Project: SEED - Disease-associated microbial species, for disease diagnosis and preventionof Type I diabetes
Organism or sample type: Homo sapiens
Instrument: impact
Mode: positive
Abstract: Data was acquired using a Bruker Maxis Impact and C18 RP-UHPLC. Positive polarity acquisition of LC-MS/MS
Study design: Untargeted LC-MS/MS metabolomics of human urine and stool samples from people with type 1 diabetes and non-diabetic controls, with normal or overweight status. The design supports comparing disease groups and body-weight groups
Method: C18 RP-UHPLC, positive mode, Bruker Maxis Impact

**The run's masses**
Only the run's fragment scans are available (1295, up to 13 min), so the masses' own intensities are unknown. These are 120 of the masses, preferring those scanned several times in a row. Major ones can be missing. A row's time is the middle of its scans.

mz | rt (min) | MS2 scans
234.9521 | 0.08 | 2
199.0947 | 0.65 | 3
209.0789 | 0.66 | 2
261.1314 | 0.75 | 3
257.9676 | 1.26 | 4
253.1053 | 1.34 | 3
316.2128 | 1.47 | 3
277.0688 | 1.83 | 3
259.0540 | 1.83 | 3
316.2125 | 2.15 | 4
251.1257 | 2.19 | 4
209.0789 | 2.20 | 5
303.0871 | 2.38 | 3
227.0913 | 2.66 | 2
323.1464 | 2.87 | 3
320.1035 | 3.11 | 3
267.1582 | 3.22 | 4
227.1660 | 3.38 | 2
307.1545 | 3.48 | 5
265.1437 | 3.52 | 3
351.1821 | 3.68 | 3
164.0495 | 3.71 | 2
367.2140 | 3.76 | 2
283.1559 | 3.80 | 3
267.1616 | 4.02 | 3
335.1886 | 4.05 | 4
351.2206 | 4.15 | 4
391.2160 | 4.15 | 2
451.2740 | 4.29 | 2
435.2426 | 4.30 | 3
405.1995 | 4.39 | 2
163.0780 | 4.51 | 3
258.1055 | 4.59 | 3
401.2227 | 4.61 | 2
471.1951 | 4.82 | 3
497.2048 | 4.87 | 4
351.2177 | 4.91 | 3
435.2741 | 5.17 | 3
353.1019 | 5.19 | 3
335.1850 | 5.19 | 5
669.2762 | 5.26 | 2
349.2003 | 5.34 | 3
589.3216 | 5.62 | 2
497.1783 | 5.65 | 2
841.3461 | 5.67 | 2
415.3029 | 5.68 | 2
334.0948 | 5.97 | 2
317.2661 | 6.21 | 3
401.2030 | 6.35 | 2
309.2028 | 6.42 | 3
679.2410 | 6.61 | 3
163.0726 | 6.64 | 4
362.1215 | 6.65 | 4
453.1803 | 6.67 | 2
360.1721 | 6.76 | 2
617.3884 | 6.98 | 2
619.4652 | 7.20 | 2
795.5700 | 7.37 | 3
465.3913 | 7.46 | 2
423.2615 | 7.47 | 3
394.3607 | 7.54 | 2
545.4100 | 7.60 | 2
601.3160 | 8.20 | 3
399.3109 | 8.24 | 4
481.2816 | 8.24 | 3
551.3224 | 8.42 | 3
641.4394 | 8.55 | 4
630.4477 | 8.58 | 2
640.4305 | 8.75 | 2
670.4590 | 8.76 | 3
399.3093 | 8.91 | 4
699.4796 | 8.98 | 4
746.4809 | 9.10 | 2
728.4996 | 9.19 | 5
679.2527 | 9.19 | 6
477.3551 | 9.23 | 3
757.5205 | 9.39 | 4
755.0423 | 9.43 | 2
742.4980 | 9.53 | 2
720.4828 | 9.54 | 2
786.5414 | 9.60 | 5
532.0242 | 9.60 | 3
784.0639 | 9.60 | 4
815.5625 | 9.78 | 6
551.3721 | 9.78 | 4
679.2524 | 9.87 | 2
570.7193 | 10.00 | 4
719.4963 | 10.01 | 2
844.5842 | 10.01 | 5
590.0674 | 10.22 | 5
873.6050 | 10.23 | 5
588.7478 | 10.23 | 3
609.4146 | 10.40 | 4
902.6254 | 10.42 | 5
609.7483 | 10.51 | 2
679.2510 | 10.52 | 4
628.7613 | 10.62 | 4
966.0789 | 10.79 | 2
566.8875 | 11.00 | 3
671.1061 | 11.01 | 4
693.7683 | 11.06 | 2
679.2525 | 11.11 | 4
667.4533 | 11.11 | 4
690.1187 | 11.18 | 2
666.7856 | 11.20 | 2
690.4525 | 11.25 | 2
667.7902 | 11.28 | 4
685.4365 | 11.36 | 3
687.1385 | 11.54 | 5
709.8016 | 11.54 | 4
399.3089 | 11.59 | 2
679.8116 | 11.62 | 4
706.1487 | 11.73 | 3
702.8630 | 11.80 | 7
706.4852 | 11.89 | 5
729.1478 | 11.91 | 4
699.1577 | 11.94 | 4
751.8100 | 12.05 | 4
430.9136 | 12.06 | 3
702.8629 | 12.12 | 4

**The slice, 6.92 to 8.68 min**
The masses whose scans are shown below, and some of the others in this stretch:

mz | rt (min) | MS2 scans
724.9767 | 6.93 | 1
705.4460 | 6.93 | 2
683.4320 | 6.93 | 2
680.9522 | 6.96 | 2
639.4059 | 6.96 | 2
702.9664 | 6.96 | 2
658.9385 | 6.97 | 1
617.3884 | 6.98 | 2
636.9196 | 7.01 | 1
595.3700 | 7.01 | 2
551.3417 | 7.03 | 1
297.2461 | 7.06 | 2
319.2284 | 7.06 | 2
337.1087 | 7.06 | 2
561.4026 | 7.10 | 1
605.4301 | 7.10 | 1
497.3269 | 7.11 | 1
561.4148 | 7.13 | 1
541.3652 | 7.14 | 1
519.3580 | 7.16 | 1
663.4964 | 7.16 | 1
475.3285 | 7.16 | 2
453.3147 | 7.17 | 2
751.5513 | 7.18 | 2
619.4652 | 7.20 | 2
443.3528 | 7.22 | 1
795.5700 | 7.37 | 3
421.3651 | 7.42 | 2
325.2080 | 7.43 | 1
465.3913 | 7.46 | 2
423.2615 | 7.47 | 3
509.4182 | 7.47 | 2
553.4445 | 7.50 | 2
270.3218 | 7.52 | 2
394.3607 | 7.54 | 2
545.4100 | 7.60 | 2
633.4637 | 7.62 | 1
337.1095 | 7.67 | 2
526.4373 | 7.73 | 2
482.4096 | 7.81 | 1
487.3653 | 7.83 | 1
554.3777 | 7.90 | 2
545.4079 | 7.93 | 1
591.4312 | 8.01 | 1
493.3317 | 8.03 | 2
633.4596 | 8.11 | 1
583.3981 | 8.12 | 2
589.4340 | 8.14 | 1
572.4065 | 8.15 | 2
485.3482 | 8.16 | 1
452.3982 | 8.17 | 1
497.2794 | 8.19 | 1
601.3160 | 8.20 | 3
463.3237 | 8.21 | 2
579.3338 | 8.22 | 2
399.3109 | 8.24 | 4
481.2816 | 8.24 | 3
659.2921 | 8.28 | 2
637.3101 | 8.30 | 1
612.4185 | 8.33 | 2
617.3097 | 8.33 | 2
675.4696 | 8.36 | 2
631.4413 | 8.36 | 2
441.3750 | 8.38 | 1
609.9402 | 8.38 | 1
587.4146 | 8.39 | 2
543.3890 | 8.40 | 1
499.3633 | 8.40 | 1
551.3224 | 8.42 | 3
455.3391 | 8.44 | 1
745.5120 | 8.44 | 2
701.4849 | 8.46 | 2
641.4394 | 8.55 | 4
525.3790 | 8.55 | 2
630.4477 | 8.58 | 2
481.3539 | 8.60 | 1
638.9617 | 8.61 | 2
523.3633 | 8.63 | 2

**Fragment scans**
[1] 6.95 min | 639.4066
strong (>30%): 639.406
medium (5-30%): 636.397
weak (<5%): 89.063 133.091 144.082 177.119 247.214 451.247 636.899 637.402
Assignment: The ion is C33H60NaO10+. Another ion of the same compound would help confirm this.

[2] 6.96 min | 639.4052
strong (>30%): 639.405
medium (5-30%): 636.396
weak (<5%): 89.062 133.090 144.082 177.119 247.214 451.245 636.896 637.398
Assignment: Ion formula probably C33H60NaO10+. Another ion of the same compound would help confirm this.

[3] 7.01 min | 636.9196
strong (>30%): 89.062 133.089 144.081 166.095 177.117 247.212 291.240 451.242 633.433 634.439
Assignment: Fragments with one fitting formula: 89.062 C4H9O2+. Commonly read as 89.062 (polyethylene glycol unit), though other structures fit.

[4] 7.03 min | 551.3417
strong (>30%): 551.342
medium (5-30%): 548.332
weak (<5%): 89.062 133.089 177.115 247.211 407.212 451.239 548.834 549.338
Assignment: Fragments with one fitting formula: 89.062 C4H9O2+. Commonly read as 89.062 (polyethylene glycol unit), though other structures fit.

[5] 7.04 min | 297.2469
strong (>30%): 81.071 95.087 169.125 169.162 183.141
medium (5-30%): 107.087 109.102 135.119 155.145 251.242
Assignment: Mass differences fit CH2O2 to 251.242. Fragments with one fitting formula: 155.145 C10H19O+, 107.087 C8H11+, 95.087 C7H11+, 81.071 C6H9+.

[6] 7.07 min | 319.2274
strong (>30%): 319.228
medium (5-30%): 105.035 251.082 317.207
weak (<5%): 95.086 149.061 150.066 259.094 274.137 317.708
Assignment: The ion is C18H32NaO3+. Another ion of the same compound would help confirm this.

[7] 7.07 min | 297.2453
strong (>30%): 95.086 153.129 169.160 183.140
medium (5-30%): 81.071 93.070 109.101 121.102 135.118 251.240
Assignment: The ion is C18H33O3+. A better scan would help confirm this. (p = 0.96).
Peak formulas, by exact mass:
m/z 81.071 C6H9+
m/z 93.070 C7H9+
m/z 95.086 C7H11+
m/z 109.101 C8H13+
m/z 121.102 C9H13+
m/z 135.118 C10H15+
m/z 153.129 C10H17O+
m/z 169.160 C11H21O+
m/z 183.140 C11H19O2+
m/z 251.240 C17H31O+ (loss of CH2O2)

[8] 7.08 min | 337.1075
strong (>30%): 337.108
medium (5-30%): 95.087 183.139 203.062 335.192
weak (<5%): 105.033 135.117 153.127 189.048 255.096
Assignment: Ion formula probably C18H18NaO5+. Another ion of the same compound would help confirm this.

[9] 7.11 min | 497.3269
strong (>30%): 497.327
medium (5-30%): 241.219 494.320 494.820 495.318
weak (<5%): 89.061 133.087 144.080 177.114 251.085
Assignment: Fragments with one fitting formula: 89.061 C4H9O2+. Commonly read as 89.061 (polyethylene glycol unit), though other structures fit.

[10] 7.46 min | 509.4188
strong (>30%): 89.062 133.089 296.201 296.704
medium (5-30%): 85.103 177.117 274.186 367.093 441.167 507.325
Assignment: Fragments with one fitting formula: 89.062 C4H9O2+, 85.103 C6H13+. Commonly read as 89.062 (polyethylene glycol unit), though other structures fit.

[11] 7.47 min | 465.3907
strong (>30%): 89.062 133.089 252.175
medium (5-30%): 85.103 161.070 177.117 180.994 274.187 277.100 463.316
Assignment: Fragments with one fitting formula: 89.062 C4H9O2+. Commonly read as 89.062 (polyethylene glycol unit), though other structures fit.

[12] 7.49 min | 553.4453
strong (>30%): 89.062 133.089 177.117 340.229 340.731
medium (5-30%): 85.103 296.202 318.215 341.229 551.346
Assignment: Fragments with one fitting formula: 89.062 C4H9O2+, 85.103 C6H13+. Commonly read as 89.062 (polyethylene glycol unit), though other structures fit.

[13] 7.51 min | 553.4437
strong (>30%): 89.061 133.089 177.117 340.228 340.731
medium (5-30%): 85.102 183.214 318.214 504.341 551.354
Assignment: Fragments with one fitting formula: 89.061 C4H9O2+, 85.102 C6H13+. Commonly read as 89.061 (polyethylene glycol unit), though other structures fit.

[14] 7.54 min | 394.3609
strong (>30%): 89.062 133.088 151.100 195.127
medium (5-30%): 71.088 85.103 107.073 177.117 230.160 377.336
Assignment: Mass differences fit NH3 to 377.336. Fragments with one fitting formula: 89.062 C4H9O2+, 85.103 C6H13+. Commonly read as 89.062 (polyethylene glycol unit), though other structures fit.

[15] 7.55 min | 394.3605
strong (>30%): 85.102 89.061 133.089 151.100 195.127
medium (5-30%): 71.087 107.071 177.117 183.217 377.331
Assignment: Mass differences fit NH3 to 377.331. Fragments with one fitting formula: 89.061 C4H9O2+, 85.102 C6H13+, 71.087 C5H11+. Commonly read as 89.061 (polyethylene glycol unit), though other structures fit.

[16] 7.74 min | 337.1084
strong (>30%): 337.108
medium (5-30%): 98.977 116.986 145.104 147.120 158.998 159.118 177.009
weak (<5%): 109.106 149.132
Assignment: Ion formula probably C18H18NaO5+. Another ion of the same compound would help confirm this.

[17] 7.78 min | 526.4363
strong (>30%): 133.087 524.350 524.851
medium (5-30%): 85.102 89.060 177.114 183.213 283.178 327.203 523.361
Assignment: The ion is C27H60NO8+. A better scan would help confirm this.

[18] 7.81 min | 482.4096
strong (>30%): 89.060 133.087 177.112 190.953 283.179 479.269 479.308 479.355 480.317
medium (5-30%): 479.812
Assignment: Ion formula probably C25H56NO7+. A better scan would help confirm this.

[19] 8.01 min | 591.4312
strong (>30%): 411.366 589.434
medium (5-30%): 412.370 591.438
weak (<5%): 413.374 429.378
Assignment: Ion formula probably C35H59O7+. A better scan would help confirm this.

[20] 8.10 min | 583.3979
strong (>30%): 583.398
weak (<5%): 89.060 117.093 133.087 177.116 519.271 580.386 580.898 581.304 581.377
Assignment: Fragments with one fitting formula: 117.093 C6H13O2+, 89.060 C4H9O2+. Commonly read as 89.060 (polyethylene glycol unit), though other structures fit.

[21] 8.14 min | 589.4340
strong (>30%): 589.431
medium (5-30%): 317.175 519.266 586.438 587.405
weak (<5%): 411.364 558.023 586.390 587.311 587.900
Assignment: Ion formula probably C30H62NaO9+. Another ion of the same compound would help confirm this.

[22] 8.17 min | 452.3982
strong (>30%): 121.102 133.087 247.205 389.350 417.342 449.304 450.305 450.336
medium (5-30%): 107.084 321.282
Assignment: Fragments with one fitting formula: 121.102 C9H13+.

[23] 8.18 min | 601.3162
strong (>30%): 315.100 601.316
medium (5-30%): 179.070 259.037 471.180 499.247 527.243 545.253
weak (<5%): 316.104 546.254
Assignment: C28H51NaO10P+; most likely C28H51O10P as [M+Na]+. No structure assigned. A better scan would help confirm this. (p = 0.77).
Peak formulas, by exact mass:
m/z 471.180 C20H33NaO9P+
m/z 527.243 C24H41NaO9P+ (loss of C4H10O)
m/z 545.253 C24H43NaO10P+ (loss of C4H8)
m/z 601.316 C28H51NaO10P+ precursor

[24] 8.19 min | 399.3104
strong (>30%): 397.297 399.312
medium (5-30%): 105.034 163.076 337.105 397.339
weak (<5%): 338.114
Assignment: Ranked ion formulas (unconfirmed): C23H43O5+, score 0.28.

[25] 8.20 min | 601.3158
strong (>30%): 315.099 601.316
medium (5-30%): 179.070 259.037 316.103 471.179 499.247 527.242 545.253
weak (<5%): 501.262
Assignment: C28H51NaO10P+; most likely C28H51O10P as [M+Na]+. No structure assigned. A better scan would help confirm this. (p = 0.77).
Peak formulas, by exact mass:
m/z 471.179 C20H33NaO9P+
m/z 527.242 C24H41NaO9P+ (loss of C4H10O)
m/z 545.253 C24H43NaO10P+ (loss of C4H8)
m/z 601.316 C28H51NaO10P+ precursor

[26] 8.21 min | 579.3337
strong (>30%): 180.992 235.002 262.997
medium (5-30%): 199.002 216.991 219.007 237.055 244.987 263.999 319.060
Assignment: Elutes with scan 23, and the two masses fit one molecule, C28H51O10P, as [M+Na]+ there and [M+H]+ here. That would make the ion C28H52O10P+.

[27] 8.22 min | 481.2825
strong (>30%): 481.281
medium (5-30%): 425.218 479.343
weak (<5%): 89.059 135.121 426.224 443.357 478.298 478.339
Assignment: Ion formula probably C32H37N2O2+. A better scan would help confirm this.

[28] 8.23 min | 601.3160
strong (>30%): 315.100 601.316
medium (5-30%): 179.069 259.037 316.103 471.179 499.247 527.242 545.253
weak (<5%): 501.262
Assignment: C28H51NaO10P+; most likely C28H51O10P as [M+Na]+. No structure assigned. A better scan would help confirm this. (p = 0.71).
Peak formulas, by exact mass:
m/z 471.179 C20H33NaO9P+
m/z 527.242 C24H41NaO9P+ (loss of C4H10O)
m/z 545.253 C24H43NaO10P+ (loss of C4H8)
m/z 601.316 C28H51NaO10P+ precursor

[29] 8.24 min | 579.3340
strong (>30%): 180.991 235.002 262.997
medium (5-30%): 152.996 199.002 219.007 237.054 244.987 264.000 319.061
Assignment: Appears at about the same time as scan 23, and together they fit one molecule, C28H51O10P, as [M+Na]+ there and [M+H]+ here. That would make the ion C28H52O10P+.

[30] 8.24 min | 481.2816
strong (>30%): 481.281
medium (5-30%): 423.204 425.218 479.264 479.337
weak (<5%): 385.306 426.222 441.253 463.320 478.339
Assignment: Ion formula probably C32H37N2O2+. A better scan would help confirm this.

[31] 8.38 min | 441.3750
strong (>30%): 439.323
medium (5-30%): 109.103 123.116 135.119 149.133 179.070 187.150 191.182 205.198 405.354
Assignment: The ion is C30H49O2+. A better scan would help confirm this.

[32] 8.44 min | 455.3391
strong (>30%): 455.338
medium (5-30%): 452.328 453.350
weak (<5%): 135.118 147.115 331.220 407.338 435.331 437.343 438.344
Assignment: Mass differences fit HF to 435.331, CH4S to 407.338. Fragments with one fitting formula: 135.118 C10H15+.

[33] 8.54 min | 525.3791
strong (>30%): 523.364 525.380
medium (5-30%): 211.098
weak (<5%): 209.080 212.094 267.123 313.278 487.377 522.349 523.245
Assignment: C28H54NaO7+; most likely C28H54O7 as [M+Na]+. No structure assigned.

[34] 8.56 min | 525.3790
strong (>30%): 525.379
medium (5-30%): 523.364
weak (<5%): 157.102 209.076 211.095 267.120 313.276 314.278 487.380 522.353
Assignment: The ion is C28H54NaO7+. A better scan would help confirm this.

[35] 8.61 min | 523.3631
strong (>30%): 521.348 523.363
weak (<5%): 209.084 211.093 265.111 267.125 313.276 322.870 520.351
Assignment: Ion formula probably C28H52NaO7+.

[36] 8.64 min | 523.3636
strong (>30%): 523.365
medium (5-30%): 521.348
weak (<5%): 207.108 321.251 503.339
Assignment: Ion formula probably C28H52NaO7+. A better scan would help confirm this.

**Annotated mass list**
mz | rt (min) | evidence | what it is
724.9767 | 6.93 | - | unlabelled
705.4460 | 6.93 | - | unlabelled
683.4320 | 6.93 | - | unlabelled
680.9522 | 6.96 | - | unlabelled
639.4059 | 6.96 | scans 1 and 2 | probably C33H60NaO10+
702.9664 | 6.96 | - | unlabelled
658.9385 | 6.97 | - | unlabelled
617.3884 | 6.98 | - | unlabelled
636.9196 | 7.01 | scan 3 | unlabelled
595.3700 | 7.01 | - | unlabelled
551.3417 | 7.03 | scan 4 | unlabelled
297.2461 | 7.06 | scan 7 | probably C18H33O3+
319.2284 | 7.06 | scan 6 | probably C18H32NaO3+
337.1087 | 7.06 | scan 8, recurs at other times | tentatively C18H18NaO5+ (perhaps background, or a peak's tail)
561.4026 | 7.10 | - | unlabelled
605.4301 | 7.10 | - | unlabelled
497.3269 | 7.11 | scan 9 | unlabelled
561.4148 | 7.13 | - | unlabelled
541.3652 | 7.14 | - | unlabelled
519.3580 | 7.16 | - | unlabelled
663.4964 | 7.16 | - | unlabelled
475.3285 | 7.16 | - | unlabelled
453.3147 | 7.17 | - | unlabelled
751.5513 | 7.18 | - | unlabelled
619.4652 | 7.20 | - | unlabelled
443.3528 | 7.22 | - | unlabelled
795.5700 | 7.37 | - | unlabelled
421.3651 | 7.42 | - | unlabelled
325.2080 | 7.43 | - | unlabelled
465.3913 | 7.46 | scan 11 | unlabelled
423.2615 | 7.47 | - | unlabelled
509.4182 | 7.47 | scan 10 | unlabelled
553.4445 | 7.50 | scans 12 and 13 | unlabelled
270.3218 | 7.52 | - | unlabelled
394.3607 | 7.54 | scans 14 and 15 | unlabelled
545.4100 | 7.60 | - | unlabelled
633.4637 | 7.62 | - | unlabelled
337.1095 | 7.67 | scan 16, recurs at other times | tentatively C18H18NaO5+ (perhaps background, or a peak's tail)
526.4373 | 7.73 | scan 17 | probably C27H60NO8+
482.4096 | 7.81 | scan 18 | tentatively C25H56NO7+
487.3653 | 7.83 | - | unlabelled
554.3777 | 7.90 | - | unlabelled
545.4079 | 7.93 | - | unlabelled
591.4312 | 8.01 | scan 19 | tentatively C35H59O7+
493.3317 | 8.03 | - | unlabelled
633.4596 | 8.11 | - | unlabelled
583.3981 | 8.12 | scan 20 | unlabelled
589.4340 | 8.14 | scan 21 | tentatively C30H62NaO9+
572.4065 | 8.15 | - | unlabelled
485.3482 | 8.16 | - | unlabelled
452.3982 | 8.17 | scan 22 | unlabelled
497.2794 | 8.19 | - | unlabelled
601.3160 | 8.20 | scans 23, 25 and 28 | probably C28H51O10P [M+Na]+
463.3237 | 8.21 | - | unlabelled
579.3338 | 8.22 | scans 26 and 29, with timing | probably [M+H]+ of the molecule that gives 601.3160 (C28H51O10P)
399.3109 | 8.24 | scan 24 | unlabelled
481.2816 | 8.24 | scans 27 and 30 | tentatively C32H37N2O2+
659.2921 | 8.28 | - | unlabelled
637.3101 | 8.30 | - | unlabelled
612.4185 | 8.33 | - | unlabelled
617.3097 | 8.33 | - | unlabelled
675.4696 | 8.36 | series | probably a PEG-type polymer or detergent, one of a series 44.026 Da apart in neutral mass
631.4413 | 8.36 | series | probably a PEG-type polymer or detergent, one of a series 44.026 Da apart in neutral mass
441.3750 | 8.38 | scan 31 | probably C30H49O2+
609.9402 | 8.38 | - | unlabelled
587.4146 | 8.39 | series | probably a PEG-type polymer or detergent, one of a series 44.026 Da apart in neutral mass
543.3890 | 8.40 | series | probably a PEG-type polymer or detergent, one of a series 44.026 Da apart in neutral mass
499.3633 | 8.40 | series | probably a PEG-type polymer or detergent, one of a series 44.026 Da apart in neutral mass
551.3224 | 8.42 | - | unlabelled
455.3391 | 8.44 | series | probably a PEG-type polymer or detergent, one of a series 44.026 Da apart in neutral mass
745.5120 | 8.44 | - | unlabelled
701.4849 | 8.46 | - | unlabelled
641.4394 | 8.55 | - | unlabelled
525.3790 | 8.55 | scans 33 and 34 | probably C28H54O7 [M+Na]+
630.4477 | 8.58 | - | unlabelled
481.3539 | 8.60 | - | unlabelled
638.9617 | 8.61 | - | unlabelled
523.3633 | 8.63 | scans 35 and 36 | tentatively C28H52NaO7+

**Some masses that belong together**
- At 8.20 min, 2 masses probably come from one molecule, C28H51O10P: 601.3160 [M+Na]+ and 579.3338 [M+H]+.